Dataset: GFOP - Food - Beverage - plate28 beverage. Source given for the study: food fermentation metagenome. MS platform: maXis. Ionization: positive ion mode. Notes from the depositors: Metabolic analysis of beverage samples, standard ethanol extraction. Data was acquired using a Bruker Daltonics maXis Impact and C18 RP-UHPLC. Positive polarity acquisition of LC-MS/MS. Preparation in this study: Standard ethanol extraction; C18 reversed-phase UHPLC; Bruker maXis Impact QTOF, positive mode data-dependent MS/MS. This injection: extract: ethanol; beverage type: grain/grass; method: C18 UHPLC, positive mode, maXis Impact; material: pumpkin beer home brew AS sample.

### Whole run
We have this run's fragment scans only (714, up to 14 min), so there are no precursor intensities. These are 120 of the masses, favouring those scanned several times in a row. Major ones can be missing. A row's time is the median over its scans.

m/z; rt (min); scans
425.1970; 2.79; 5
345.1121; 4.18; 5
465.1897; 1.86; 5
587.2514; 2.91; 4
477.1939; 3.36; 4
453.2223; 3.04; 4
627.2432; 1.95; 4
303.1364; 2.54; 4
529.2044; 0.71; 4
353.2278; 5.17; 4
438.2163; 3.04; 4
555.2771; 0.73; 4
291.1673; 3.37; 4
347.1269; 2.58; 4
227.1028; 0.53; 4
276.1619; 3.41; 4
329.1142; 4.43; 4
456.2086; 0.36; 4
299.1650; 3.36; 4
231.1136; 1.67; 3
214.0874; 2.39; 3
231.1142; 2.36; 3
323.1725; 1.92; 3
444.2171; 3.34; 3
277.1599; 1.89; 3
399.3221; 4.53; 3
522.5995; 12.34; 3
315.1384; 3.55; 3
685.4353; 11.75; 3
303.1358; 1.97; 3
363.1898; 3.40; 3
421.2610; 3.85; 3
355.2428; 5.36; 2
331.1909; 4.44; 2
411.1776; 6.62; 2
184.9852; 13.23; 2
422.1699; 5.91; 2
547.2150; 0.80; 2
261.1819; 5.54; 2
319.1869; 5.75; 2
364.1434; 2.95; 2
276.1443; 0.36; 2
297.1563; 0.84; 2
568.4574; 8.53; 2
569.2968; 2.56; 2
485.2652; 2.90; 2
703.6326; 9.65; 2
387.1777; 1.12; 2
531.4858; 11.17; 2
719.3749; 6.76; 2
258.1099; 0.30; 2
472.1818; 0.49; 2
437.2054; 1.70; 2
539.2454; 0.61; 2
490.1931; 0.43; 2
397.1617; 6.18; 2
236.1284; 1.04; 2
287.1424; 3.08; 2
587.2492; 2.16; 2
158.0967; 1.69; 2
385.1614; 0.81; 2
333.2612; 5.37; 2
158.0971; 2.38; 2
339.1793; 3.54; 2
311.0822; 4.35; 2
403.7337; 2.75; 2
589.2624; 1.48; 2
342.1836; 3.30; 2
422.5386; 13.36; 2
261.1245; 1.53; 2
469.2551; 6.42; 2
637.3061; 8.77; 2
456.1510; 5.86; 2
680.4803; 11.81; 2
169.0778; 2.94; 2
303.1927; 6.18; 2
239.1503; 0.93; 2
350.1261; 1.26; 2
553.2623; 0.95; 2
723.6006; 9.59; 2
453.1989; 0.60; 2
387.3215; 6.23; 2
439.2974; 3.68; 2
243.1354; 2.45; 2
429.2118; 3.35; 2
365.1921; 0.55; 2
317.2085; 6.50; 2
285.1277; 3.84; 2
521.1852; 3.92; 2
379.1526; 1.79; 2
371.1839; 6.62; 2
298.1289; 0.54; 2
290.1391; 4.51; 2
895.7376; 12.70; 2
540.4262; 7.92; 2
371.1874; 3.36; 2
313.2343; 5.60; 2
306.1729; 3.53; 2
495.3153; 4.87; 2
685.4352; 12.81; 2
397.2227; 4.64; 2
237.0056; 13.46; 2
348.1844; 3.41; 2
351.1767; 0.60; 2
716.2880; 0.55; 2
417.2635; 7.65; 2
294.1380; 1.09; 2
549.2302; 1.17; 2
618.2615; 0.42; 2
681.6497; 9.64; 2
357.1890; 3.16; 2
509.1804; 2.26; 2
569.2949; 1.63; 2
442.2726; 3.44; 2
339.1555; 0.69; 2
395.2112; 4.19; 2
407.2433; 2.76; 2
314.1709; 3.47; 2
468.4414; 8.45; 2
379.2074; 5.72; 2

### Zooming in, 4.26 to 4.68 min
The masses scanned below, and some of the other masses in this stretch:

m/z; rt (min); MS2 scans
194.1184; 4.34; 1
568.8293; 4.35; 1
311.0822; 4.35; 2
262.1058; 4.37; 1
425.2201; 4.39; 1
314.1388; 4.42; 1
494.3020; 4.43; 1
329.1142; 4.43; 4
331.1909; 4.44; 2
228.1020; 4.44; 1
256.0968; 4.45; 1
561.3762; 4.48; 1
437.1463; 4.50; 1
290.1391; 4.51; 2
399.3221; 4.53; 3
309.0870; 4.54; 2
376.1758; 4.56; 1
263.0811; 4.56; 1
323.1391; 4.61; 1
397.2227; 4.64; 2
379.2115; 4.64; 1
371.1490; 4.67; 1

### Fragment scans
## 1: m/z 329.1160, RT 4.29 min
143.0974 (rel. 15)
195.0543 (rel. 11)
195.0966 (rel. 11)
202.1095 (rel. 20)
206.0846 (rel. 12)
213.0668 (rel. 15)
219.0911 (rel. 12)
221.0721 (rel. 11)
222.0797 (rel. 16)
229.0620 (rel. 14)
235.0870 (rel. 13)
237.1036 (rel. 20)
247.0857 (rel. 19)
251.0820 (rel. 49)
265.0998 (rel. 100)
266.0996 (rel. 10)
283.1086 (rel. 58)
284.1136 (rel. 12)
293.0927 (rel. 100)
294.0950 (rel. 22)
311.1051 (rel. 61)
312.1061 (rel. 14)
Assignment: Ion C17H17N2O5+, likely [M+H]+ of C17H16N2O5; structure open. Class: Harmala alkaloids.
Candidates for C17H16N2O5 [M+H]+, with the chance of each: 0.17 O=C(O)c1cc2c([nH]c3ccccc32)c(C(=O)CCC(O)CO)n1 (in silico); 0.83 none of these
Peak assignments: m/z 195.0543 C12H7N2O+; m/z 202.1095 C12H14N2O+•; m/z 206.0846 C14H10N2+•; m/z 213.0668 C12H9N2O2+; m/z 219.0911 C15H11N2+; m/z 221.0721 C14H9N2O+; m/z 222.0797 C14H10N2O+•; m/z 229.0620 C12H9N2O3+; m/z 235.0870 C15H11N2O+ (C2H6O4 lost); m/z 237.1036 C15H13N2O+ (C2H4O4 lost); m/z 247.0857 C16H11N2O+; m/z 251.0820 C15H11N2O2+ (C2H6O3 lost); m/z 283.1086 C16H15N2O3+ (CH2O2 lost); m/z 293.0927 C17H13N2O3+ (2 H2O lost); m/z 311.1051 C17H15N2O4+ (H2O lost)

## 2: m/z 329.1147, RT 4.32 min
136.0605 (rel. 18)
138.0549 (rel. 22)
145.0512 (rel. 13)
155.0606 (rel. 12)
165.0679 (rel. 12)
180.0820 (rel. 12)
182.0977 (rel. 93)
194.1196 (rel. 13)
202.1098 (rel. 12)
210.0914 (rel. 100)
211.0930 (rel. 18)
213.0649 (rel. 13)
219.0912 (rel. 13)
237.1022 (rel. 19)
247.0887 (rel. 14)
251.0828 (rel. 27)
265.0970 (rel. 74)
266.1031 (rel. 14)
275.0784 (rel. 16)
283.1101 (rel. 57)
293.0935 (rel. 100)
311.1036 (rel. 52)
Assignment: Ion C17H17N2O5+, likely [M+H]+ of C17H16N2O5; structure open. Class: Harmala alkaloids.
Candidates for C17H16N2O5 [M+H]+, with the chance of each: 0.17 O=C(O)c1cc2c([nH]c3ccccc32)c(C(=O)CCC(O)CO)n1 (in silico); 0.83 none of these
Peak assignments: m/z 136.0605 C4H10NO4+; m/z 138.0549 C7H8NO2+; m/z 145.0512 C9H7NO+•; m/z 155.0606 C10H7N2+; m/z 180.0820 C13H10N+; m/z 182.0977 C13H12N+; m/z 202.1098 C12H14N2O+•; m/z 210.0914 C14H12NO+; m/z 213.0649 C12H9N2O2+; m/z 219.0912 C15H11N2+; m/z 237.1022 C15H13N2O+ (C2H4O4 lost); m/z 251.0828 C15H11N2O2+ (C2H6O3 lost); m/z 265.0970 C16H13N2O2+ (CH2O2 + H2O lost); m/z 275.0784 C14H13NO5+•; m/z 293.0935 C17H13N2O3+ (2 H2O lost); m/z 311.1036 C17H15N2O4+ (H2O lost)

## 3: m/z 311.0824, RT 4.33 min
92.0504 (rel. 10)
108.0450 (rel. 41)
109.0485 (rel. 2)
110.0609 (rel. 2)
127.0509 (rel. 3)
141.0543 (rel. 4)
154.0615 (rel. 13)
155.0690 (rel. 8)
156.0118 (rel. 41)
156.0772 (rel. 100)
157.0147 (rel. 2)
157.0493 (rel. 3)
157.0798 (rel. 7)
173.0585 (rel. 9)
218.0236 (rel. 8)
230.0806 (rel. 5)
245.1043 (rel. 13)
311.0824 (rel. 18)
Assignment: [M+H]+ of C12H14N4O4S, probably Sulfadimethoxine, COc1cc(NS(=O)(=O)c2ccc(N)cc2)nc(OC)n1.
Candidates for C12H14N4O4S [M+H]+, with the chance of each: 0.79 Sulfadimethoxine, COc1cc(NS(=O)(=O)c2ccc(N)cc2)nc(OC)n1; 0.09 sulphamoprine, COc1cc(OC)nc(NS(=O)(=O)c2ccc(N)cc2)n1; 0.05 Sulfadoxine, COc1ncnc(NS(=O)(=O)c2ccc(N)cc2)c1OC; 0.07 none of these
Peak assignments: m/z 92.0504 C6H6N+ from *c1ccc(N)cc1; m/z 108.0450 C6H6NO+; m/z 141.0543 C7H9O3+; m/z 154.0615 C6H8N3O2+ from *Nc1cc(OC)nc(OC)n1; m/z 156.0118 C6H6NO2S+ from *S(=O)(=O)c1ccc(N)cc1; m/z 156.0772 C6H10N3O2+ from *Nc1cc(OC)nc(OC)n1; m/z 218.0236 C6H8N3O4S+ from *S(=O)(=O)Nc1cc(OC)nc(OC)n1; m/z 245.1043 C12H13N4O2+ (H2O2S lost); m/z 311.0824 C12H15N4O4S+ (precursor)

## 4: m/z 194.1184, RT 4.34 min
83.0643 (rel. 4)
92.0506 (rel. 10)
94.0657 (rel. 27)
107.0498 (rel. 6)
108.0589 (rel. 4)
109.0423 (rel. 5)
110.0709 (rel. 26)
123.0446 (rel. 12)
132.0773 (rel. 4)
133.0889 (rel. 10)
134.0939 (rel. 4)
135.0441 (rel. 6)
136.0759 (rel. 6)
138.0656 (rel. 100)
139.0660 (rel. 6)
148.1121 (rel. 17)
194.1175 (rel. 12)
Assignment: Best ion formula, uncertain: C11H16NO2+. The call may need more than this one scan. Much of the strong signal is not assigned to this ion.

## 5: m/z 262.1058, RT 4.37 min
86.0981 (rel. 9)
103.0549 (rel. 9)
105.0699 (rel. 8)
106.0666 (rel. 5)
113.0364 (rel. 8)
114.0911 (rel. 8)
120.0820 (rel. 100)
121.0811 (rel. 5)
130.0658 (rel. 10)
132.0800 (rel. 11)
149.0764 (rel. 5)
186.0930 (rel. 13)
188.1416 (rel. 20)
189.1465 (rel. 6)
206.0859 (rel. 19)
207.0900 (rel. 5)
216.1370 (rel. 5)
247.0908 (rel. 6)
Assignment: Low-mass fragments fit 120.0820 C8H10N+, 105.0699 C8H9+, 103.0549 C8H7+. Formula candidates: C14H16NO4+ 0.33.

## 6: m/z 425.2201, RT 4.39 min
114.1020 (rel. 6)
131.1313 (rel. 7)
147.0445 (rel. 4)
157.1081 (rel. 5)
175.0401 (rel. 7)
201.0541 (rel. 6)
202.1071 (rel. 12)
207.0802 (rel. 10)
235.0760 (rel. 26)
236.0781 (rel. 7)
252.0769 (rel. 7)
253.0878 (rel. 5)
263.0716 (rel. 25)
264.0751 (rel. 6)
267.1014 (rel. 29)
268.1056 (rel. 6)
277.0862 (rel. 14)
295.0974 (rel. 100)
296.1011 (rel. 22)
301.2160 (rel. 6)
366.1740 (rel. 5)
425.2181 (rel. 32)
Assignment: Ion C23H29N4O4+, likely [M+H]+ of C23H28N4O4; structure open.
Peak assignments: m/z 114.1020 C5H12N3+; m/z 147.0445 C9H7O2+; m/z 157.1081 C6H13N4O+; m/z 175.0401 C10H7O3+; m/z 201.0541 C12H9O3+; m/z 202.1071 C9H16NO4+; m/z 207.0802 C15H11O+; m/z 235.0760 C16H11O2+; m/z 252.0769 C14H10N3O2+; m/z 253.0878 C16H13O3+; m/z 263.0716 C17H11O3+; m/z 267.1014 C17H15O3+; m/z 277.0862 C18H13O3+; m/z 295.0974 C18H15O4+; m/z 301.2160 C20H29O2+; m/z 425.2181 C23H29N4O4+ (precursor)

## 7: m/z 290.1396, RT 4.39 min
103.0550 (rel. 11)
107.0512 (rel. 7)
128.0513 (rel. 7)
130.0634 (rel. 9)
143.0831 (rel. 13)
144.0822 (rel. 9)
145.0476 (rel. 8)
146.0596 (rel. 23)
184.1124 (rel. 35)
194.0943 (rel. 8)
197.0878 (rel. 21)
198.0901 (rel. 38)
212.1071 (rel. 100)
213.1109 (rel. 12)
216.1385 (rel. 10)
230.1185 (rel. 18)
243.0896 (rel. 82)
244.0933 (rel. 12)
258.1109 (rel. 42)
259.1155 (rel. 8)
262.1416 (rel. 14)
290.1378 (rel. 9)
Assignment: Ion C16H20NO4+, likely [M+H]+ of C16H19NO4; structure open.
Peak assignments: m/z 103.0550 C8H7+; m/z 146.0596 C9H8NO+; m/z 184.1124 C13H14N+; m/z 198.0901 C13H12NO+ (C3H8O3 lost); m/z 212.1071 C14H14NO+ (C2H6O3 lost); m/z 216.1385 C14H18NO+ (C2H2O3 lost); m/z 230.1185 C14H16NO2+ (C2H4O2 lost); m/z 243.0896 C14H13NO3+•; m/z 258.1109 C15H16NO3+ (CH4O lost); m/z 290.1378 C16H20NO4+ (precursor)

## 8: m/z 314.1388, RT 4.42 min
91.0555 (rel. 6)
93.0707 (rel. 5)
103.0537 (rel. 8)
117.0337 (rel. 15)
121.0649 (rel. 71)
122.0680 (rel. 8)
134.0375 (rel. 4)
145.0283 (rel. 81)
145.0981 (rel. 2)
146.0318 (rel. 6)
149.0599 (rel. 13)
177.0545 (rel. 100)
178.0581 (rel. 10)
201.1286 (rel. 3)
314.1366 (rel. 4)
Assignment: Neutral formula C18H19NO4 ([M+H]+); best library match feruloyltyramine, SMILES COc1cc(C=CC(O)=NCCc2ccc(O)cc2)ccc1O.
Peak assignments: m/z 93.0707 C7H9+; m/z 103.0537 C8H7+; m/z 117.0337 C8H5O+; m/z 121.0649 C8H9O+ from *CCc1ccc(O)cc1; m/z 145.0283 C9H5O2+; m/z 149.0599 C9H9O2+ from *C=Cc1ccc(O)c(OC)c1; m/z 177.0545 C10H9O3+; m/z 314.1366 C18H20NO4+ (precursor)

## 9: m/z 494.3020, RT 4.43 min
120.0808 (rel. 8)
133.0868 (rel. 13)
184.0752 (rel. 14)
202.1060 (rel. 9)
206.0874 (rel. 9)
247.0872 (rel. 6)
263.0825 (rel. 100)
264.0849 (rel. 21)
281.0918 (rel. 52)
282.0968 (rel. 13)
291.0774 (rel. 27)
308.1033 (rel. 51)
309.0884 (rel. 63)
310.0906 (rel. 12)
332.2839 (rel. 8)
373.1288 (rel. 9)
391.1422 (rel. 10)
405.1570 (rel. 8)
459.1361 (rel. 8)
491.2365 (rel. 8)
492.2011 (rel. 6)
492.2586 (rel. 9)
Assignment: Best ion formula, uncertain: C29H40N3O4+.
Peak assignments: m/z 120.0808 C8H10N+; m/z 184.0752 C12H10NO+; m/z 202.1060 C9H16NO4+; m/z 247.0872 C16H11N2O+; m/z 263.0825 C16H11N2O2+; m/z 281.0918 C16H13N2O3+; m/z 308.1033 C17H14N3O3+; m/z 309.0884 C17H13N2O4+

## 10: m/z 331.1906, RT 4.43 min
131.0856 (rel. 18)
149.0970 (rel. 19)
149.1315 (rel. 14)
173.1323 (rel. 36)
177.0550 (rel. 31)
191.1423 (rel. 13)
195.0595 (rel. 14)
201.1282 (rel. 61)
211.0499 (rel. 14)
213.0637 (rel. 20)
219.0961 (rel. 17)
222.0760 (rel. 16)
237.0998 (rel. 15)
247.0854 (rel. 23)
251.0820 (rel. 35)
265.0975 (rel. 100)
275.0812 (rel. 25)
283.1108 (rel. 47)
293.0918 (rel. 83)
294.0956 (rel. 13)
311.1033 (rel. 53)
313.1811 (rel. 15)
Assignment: Likely metal adduct ion.

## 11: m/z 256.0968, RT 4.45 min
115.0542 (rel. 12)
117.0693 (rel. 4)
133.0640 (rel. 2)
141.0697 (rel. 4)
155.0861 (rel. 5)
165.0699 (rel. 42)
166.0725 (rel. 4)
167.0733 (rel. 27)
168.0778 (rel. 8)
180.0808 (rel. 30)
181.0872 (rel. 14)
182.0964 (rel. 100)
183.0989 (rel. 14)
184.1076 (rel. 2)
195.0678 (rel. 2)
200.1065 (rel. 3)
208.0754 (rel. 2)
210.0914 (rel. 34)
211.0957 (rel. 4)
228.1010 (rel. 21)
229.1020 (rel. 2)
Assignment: [M+H]+ of C15H13NO3; best candidate, uncertain: O=Cc1ccc2n1C(Cc1ccccc1)C(=O)OC2.
Candidates for C15H13NO3 [M+H]+, with the chance of each: 0.63 O=Cc1ccc2n1C(Cc1ccccc1)C(=O)OC2; 0.04 O=C(O)Cc1cc2c([nH]1)C(=O)c1ccccc1CC2; 0.33 none of these
Peak assignments: m/z 115.0542 C9H7+; m/z 141.0697 C11H9+; m/z 155.0861 C12H11+; m/z 165.0699 C13H9+ (C2H5NO3 lost); m/z 167.0733 C12H9N+•; m/z 180.0808 C13H10N+ (C2H4O3 lost); m/z 182.0964 C13H12N+ (C2H2O3 lost); m/z 210.0914 C14H12NO+ (CH2O2 lost); m/z 228.1010 C14H14NO2+ (CO lost)

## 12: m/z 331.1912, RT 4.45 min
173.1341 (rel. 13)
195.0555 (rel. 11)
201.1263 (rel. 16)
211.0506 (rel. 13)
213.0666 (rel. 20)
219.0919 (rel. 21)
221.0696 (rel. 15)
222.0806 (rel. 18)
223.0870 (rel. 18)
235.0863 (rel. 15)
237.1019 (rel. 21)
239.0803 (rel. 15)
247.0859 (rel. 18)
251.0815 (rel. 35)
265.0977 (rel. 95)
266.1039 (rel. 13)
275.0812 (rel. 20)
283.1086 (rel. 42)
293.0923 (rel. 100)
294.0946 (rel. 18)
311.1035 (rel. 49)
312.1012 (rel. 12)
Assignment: Likely metal adduct ion.

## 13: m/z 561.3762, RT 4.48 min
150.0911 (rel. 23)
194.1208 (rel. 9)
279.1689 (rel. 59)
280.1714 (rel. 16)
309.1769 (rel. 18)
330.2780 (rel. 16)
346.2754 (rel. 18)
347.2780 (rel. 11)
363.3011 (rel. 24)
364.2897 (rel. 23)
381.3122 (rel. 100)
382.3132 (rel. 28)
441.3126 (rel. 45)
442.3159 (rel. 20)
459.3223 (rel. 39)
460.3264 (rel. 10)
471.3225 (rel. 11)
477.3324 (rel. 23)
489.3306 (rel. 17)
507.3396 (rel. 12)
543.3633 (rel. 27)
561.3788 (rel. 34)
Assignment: Precursor loses H2O to 543.3633, C6H12O6 to 381.3122. Formula candidates: C28H53N2O9+ 0.28.

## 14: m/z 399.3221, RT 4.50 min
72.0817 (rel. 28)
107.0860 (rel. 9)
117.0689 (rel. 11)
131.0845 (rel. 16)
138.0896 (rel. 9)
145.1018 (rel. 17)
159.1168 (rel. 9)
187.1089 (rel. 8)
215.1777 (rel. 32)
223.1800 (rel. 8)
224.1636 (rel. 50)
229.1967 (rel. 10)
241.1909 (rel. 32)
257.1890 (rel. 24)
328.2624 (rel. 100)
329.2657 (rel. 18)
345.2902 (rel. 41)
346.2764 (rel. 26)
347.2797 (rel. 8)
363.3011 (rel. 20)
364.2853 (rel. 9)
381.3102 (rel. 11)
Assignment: Ion C22H43N2O4+, likely [M+H]+ of C22H42N2O4; structure open.
Peak assignments: m/z 72.0817 C4H10N+; m/z 107.0860 C8H11+; m/z 117.0689 C9H9+; m/z 131.0845 C10H11+; m/z 145.1018 C11H13+; m/z 159.1168 C12H15+; m/z 187.1089 C8H15N2O3+; m/z 223.1800 C13H23N2O+; m/z 224.1636 C13H22NO2+; m/z 241.1909 C13H25N2O2+; m/z 328.2624 C22H34NO+; m/z 345.2902 C22H37N2O+ (3 H2O lost); m/z 346.2764 C22H36NO2+ (2 H2O + NH3 lost); m/z 363.3011 C22H39N2O2+ (2 H2O lost); m/z 364.2853 C22H38NO3+ (H2O + NH3 lost); m/z 381.3102 C22H41N2O3+ (H2O lost)

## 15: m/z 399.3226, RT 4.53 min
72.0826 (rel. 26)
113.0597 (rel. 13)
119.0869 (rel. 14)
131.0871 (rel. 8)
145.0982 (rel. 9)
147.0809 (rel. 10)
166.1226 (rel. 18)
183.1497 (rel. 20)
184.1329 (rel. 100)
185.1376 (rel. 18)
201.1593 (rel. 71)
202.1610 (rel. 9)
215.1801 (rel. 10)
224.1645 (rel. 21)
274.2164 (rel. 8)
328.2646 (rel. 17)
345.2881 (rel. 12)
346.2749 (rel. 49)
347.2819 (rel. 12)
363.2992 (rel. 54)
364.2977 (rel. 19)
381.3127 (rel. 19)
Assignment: Ion C22H43N2O4+, likely [M+H]+ of C22H42N2O4; structure open. A better scan would help confirm this.
Peak assignments: m/z 113.0597 C6H9O2+; m/z 145.0982 C6H13N2O2+; m/z 147.0809 C10H11O+; m/z 166.1226 C10H16NO+; m/z 183.1497 C10H19N2O+; m/z 184.1329 C10H18NO2+; m/z 201.1593 C10H21N2O2+; m/z 215.1801 C16H23+; m/z 224.1645 C13H22NO2+; m/z 328.2646 C22H34NO+; m/z 346.2749 C22H36NO2+ (2 H2O + NH3 lost); m/z 347.2819 C22H37NO2+•; m/z 363.2992 C22H39N2O2+ (2 H2O lost); m/z 381.3127 C22H41N2O3+ (H2O lost)

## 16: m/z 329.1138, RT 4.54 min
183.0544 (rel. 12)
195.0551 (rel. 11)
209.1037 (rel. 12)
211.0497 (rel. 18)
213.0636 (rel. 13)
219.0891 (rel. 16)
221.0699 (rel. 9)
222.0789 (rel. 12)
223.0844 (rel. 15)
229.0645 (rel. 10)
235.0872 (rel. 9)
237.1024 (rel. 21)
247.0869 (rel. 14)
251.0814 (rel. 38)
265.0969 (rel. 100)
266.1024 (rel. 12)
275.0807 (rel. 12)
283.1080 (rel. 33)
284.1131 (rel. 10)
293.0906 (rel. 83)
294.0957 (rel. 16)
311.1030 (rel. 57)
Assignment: Ion C17H17N2O5+, likely [M+H]+ of C17H16N2O5; structure open.
Candidates for C17H16N2O5 [M+H]+, with the chance of each: 0.17 O=C(O)c1cc2c([nH]c3ccccc32)c(C(=O)CCC(O)CO)n1 (in silico); 0.83 none of these
Peak assignments: m/z 183.0544 C11H7N2O+; m/z 195.0551 C12H7N2O+; m/z 211.0497 C12H7N2O2+; m/z 213.0636 C9H11NO5+•; m/z 219.0891 C12H13NO3+•; m/z 221.0699 C14H9N2O+; m/z 222.0789 C14H10N2O+•; m/z 223.0844 C11H13NO4+•; m/z 235.0872 C15H11N2O+ (C2H6O4 lost); m/z 237.1024 C15H13N2O+ (C2H4O4 lost); m/z 247.0869 C16H11N2O+; m/z 251.0814 C15H11N2O2+ (C2H6O3 lost); m/z 265.0969 C16H13N2O2+ (CH2O2 + H2O lost); m/z 275.0807 C17H11N2O2+ (3 H2O lost); m/z 283.1080 C16H15N2O3+ (CH2O2 lost); m/z 293.0906 C17H13N2O3+ (2 H2O lost); m/z 311.1030 C17H15N2O4+ (H2O lost)

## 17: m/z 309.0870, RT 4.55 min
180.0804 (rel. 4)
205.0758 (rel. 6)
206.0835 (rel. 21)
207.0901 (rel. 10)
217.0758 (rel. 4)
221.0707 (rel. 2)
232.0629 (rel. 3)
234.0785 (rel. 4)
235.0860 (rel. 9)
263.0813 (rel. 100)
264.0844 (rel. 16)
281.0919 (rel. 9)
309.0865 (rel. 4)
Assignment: Ion formula C17H13N2O4+; adduct and structure open.
Peak assignments: m/z 180.0804 C13H10N+; m/z 205.0758 C14H9N2+; m/z 206.0835 C14H10N2+•; m/z 235.0860 C15H11N2O+ (C2H2O3 lost); m/z 263.0813 C16H11N2O2+ (CH2O2 lost); m/z 281.0919 C16H13N2O3+ (CO lost); m/z 309.0865 C17H13N2O4+ (precursor)

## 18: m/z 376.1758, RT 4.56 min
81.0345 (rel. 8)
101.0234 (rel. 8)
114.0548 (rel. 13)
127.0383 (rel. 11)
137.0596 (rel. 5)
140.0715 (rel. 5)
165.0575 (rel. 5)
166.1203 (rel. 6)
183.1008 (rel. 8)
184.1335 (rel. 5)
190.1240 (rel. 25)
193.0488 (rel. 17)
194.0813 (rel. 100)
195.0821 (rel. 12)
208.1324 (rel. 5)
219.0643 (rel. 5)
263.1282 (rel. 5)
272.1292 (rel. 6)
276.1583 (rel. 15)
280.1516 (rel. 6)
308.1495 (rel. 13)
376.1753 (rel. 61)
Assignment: Low-mass fragments fit 140.0715 C7H10NO2+, 114.0548 C5H8NO2+, 101.0234 C4H5O3+, 81.0345 C5H5O+.

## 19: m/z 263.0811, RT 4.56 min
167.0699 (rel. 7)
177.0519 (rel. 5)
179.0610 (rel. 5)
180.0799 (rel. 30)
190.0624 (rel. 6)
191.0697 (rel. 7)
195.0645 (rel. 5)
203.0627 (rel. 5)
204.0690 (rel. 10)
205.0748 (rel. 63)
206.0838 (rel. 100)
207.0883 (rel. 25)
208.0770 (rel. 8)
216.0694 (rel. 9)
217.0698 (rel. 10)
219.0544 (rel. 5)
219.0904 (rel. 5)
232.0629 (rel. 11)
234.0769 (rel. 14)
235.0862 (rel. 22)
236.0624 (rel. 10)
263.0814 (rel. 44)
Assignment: Ion C16H11N2O2+, likely [M+H]+ of C16H10N2O2; structure open.
Candidates for C16H10N2O2 [M+H]+, with the chance of each: 0.35 Styelsamine C, O=Cc1cc(O)c2nccc3c2c1Nc1ccccc1-3; 0.07 3,8-dihydroindolo[7,6-g]indole-1,6-dicarbaldehyde, O=Cc1c[nH]c2c1ccc1c2ccc2c(C=O)c[nH]c21; 0.06 2,3-bis(furan-2-yl)quinoxaline, c1coc(-c2nc3ccccc3nc2-c2ccco2)c1; 0.52 none of these
Peak assignments: m/z 179.0610 C12H7N2+ (C4H4O2 lost); m/z 180.0799 C13H10N+ (C3HNO2 lost); m/z 205.0748 C14H9N2+ (C2H2O2 lost); m/z 206.0838 C14H10N2+•; m/z 208.0770 C14H10NO+ (C2HNO lost); m/z 219.0904 C15H11N2+ (CO2 lost); m/z 232.0629 C15H8N2O+•; m/z 235.0862 C15H11N2O+ (CO lost); m/z 263.0814 C16H11N2O2+ (precursor)

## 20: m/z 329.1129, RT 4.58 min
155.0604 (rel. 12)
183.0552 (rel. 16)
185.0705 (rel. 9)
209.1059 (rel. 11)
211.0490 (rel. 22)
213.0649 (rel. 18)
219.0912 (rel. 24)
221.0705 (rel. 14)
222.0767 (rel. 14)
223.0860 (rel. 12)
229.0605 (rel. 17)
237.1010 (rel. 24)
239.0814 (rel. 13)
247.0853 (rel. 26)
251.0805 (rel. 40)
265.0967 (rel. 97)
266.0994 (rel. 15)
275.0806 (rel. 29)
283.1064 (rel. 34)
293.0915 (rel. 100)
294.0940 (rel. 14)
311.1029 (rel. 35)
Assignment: Ion C17H17N2O5+, likely [M+H]+ of C17H16N2O5; structure open.
Candidates for C17H16N2O5 [M+H]+, with the chance of each: 0.17 O=C(O)c1cc2c([nH]c3ccccc32)c(C(=O)CCC(O)CO)n1 (in silico); 0.83 none of these
Peak assignments: m/z 155.0604 C10H7N2+; m/z 183.0552 C11H7N2O+; m/z 185.0705 C11H9N2O+; m/z 209.1059 C14H13N2+; m/z 211.0490 C12H7N2O2+; m/z 213.0649 C12H9N2O2+; m/z 219.0912 C15H11N2+; m/z 221.0705 C14H9N2O+; m/z 222.0767 C11H12NO4+; m/z 223.0860 C14H11N2O+; m/z 229.0605 C12H9N2O3+; m/z 237.1010 C15H13N2O+ (C2H4O4 lost); m/z 239.0814 C14H11N2O2+ (C3H6O3 lost); m/z 247.0853 C16H11N2O+; m/z 251.0805 C15H11N2O2+ (C2H6O3 lost); m/z 265.0967 C16H13N2O2+ (CH2O2 + H2O lost); m/z 275.0806 C17H11N2O2+ (3 H2O lost); m/z 283.1064 C16H15N2O3+ (CH2O2 lost); m/z 293.0915 C17H13N2O3+ (2 H2O lost); m/z 311.1029 C17H15N2O4+ (H2O lost)

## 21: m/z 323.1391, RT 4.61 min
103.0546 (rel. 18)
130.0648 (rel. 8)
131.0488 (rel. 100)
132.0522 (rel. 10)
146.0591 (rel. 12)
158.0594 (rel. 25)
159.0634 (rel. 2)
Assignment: [M+H]+ of C19H18N2O3; best candidate, uncertain: O=C(C=Cc1ccccc1)NCCC1(O)C(=O)Nc2ccccc21.
Candidates for C19H18N2O3 [M+H]+, with the chance of each: 0.68 O=C(C=Cc1ccccc1)NCCC1(O)C(=O)Nc2ccccc21; 0.32 none of these
Peak assignments: m/z 103.0546 C8H7+; m/z 130.0648 C9H8N+; m/z 131.0488 C9H7O+; m/z 146.0591 C9H8NO+; m/z 158.0594 C10H8NO+

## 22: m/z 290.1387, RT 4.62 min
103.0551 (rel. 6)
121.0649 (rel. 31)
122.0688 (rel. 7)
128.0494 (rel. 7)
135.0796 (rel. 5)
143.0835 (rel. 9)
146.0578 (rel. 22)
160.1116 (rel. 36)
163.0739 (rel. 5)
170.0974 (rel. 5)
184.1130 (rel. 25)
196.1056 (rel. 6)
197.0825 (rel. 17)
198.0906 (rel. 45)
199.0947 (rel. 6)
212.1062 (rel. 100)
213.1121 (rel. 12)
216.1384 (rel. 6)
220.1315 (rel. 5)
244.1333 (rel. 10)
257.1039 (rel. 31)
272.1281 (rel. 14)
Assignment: Ion C16H20NO4+, likely [M+H]+ of C16H19NO4; structure open.
Peak assignments: m/z 103.0551 C8H7+; m/z 121.0649 C8H9O+; m/z 128.0494 C9H6N+; m/z 135.0796 C9H11O+; m/z 160.1116 C11H14N+; m/z 170.0974 C12H12N+; m/z 184.1130 C13H14N+; m/z 197.0825 C13H11NO+•; m/z 198.0906 C13H12NO+ (C3H8O3 lost); m/z 212.1062 C14H14NO+ (C2H6O3 lost); m/z 216.1384 C14H18NO+ (C2H2O3 lost); m/z 244.1333 C15H18NO2+ (CH2O2 lost); m/z 257.1039 C15H15NO3+•; m/z 272.1281 C16H18NO3+ (H2O lost)

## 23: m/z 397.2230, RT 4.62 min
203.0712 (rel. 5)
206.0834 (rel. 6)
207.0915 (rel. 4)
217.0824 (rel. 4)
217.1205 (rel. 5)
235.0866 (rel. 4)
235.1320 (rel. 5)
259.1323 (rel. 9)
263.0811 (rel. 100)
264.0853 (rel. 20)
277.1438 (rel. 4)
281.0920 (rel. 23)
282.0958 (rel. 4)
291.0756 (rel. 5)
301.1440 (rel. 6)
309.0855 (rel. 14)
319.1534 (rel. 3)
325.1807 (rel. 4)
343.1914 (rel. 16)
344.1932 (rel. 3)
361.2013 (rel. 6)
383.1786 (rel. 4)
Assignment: Ion formula C21H33O7+; adduct and structure open. A better scan would help confirm this. Much of the strong signal is not assigned to this ion.

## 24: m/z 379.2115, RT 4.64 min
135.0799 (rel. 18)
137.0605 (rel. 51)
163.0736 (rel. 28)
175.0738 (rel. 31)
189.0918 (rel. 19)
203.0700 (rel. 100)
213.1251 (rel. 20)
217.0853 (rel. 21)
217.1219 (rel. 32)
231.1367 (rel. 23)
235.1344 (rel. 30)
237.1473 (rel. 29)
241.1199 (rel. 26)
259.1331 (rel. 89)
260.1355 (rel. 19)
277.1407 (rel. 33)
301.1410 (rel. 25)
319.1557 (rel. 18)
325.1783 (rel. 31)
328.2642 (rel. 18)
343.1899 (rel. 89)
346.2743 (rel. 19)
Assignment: Ion C21H31O6+, likely [M+H]+ of C21H30O6; structure open.
Peak assignments: m/z 135.0799 C9H11O+; m/z 137.0605 C8H9O2+; m/z 189.0918 C12H13O2+; m/z 203.0700 C12H11O3+; m/z 217.0853 C13H13O3+; m/z 217.1219 C14H17O2+; m/z 231.1367 C15H19O2+; m/z 235.1344 C14H19O3+; m/z 237.1473 C14H21O3+; m/z 259.1331 C16H19O3+; m/z 319.1557 C18H23O5+ (C3H8O lost); m/z 325.1783 C21H25O3+ (3 H2O lost); m/z 343.1899 C21H27O4+ (2 H2O lost)

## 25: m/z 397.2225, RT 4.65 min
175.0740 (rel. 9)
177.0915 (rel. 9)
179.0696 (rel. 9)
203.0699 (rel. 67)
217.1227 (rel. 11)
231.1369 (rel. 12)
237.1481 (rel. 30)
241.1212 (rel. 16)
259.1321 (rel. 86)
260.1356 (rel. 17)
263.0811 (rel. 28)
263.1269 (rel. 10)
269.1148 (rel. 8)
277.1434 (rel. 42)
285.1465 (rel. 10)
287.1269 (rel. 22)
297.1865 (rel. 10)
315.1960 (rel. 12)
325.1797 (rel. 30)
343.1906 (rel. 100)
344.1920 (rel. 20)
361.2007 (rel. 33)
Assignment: Ion C21H33O7+, likely [M+H]+ of C21H32O7; structure open.
Peak assignments: m/z 177.0915 C11H13O2+; m/z 179.0696 C10H11O3+; m/z 203.0699 C12H11O3+; m/z 217.1227 C14H17O2+; m/z 231.1369 C15H19O2+; m/z 237.1481 C14H21O3+; m/z 263.1269 C15H19O4+; m/z 277.1434 C16H21O4+; m/z 285.1465 C18H21O3+; m/z 297.1865 C20H25O2+; m/z 315.1960 C20H27O3+; m/z 325.1797 C21H25O3+; m/z 343.1906 C21H27O4+ (3 H2O lost); m/z 361.2007 C21H29O5+ (2 H2O lost)

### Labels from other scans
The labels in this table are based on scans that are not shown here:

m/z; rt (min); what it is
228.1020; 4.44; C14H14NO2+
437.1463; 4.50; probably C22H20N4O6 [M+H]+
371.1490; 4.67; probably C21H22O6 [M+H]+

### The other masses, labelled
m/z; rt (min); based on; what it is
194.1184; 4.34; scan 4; tentatively C11H16NO2+ (the spectrum may be mixed)
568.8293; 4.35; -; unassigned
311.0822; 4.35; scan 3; likely Sulfadimethoxine, C12H14N4O4S [M+H]+, often an added standard
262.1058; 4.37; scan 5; unassigned
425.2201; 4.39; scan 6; probably C23H28N4O4 [M+H]+
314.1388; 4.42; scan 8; putatively feruloyltyramine, C18H19NO4 [M+H]+
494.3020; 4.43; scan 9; tentatively C29H40N3O4+
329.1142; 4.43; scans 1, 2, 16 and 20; probably C17H16N2O5 [M+H]+
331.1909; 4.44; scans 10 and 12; probably a metal adduct ion
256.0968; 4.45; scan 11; tentatively O=Cc1ccc2n1C(Cc1ccccc1)C(=O)OC2, C15H13NO3 [M+H]+
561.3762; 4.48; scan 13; unassigned
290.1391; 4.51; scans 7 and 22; probably C16H19NO4 [M+H]+
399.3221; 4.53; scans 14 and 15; probably C22H42N2O4 [M+H]+
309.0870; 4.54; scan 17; C17H13N2O4+
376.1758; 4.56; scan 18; unassigned
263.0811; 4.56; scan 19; probably C16H10N2O2 [M+H]+
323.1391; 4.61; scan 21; tentatively O=C(C=Cc1ccccc1)NCCC1(O)C(=O)Nc2ccccc21, C19H18N2O3 [M+H]+
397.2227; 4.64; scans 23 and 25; probably C21H32O7 [M+H]+
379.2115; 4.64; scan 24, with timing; probably [M+H-H2O]+ of the molecule that gives 397.2227 (C21H32O7)

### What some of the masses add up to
- At 4.64 min, 2 masses probably come from one molecule, C21H32O7: 397.2227 [M+H]+ and 379.2115 [M+H-H2O]+.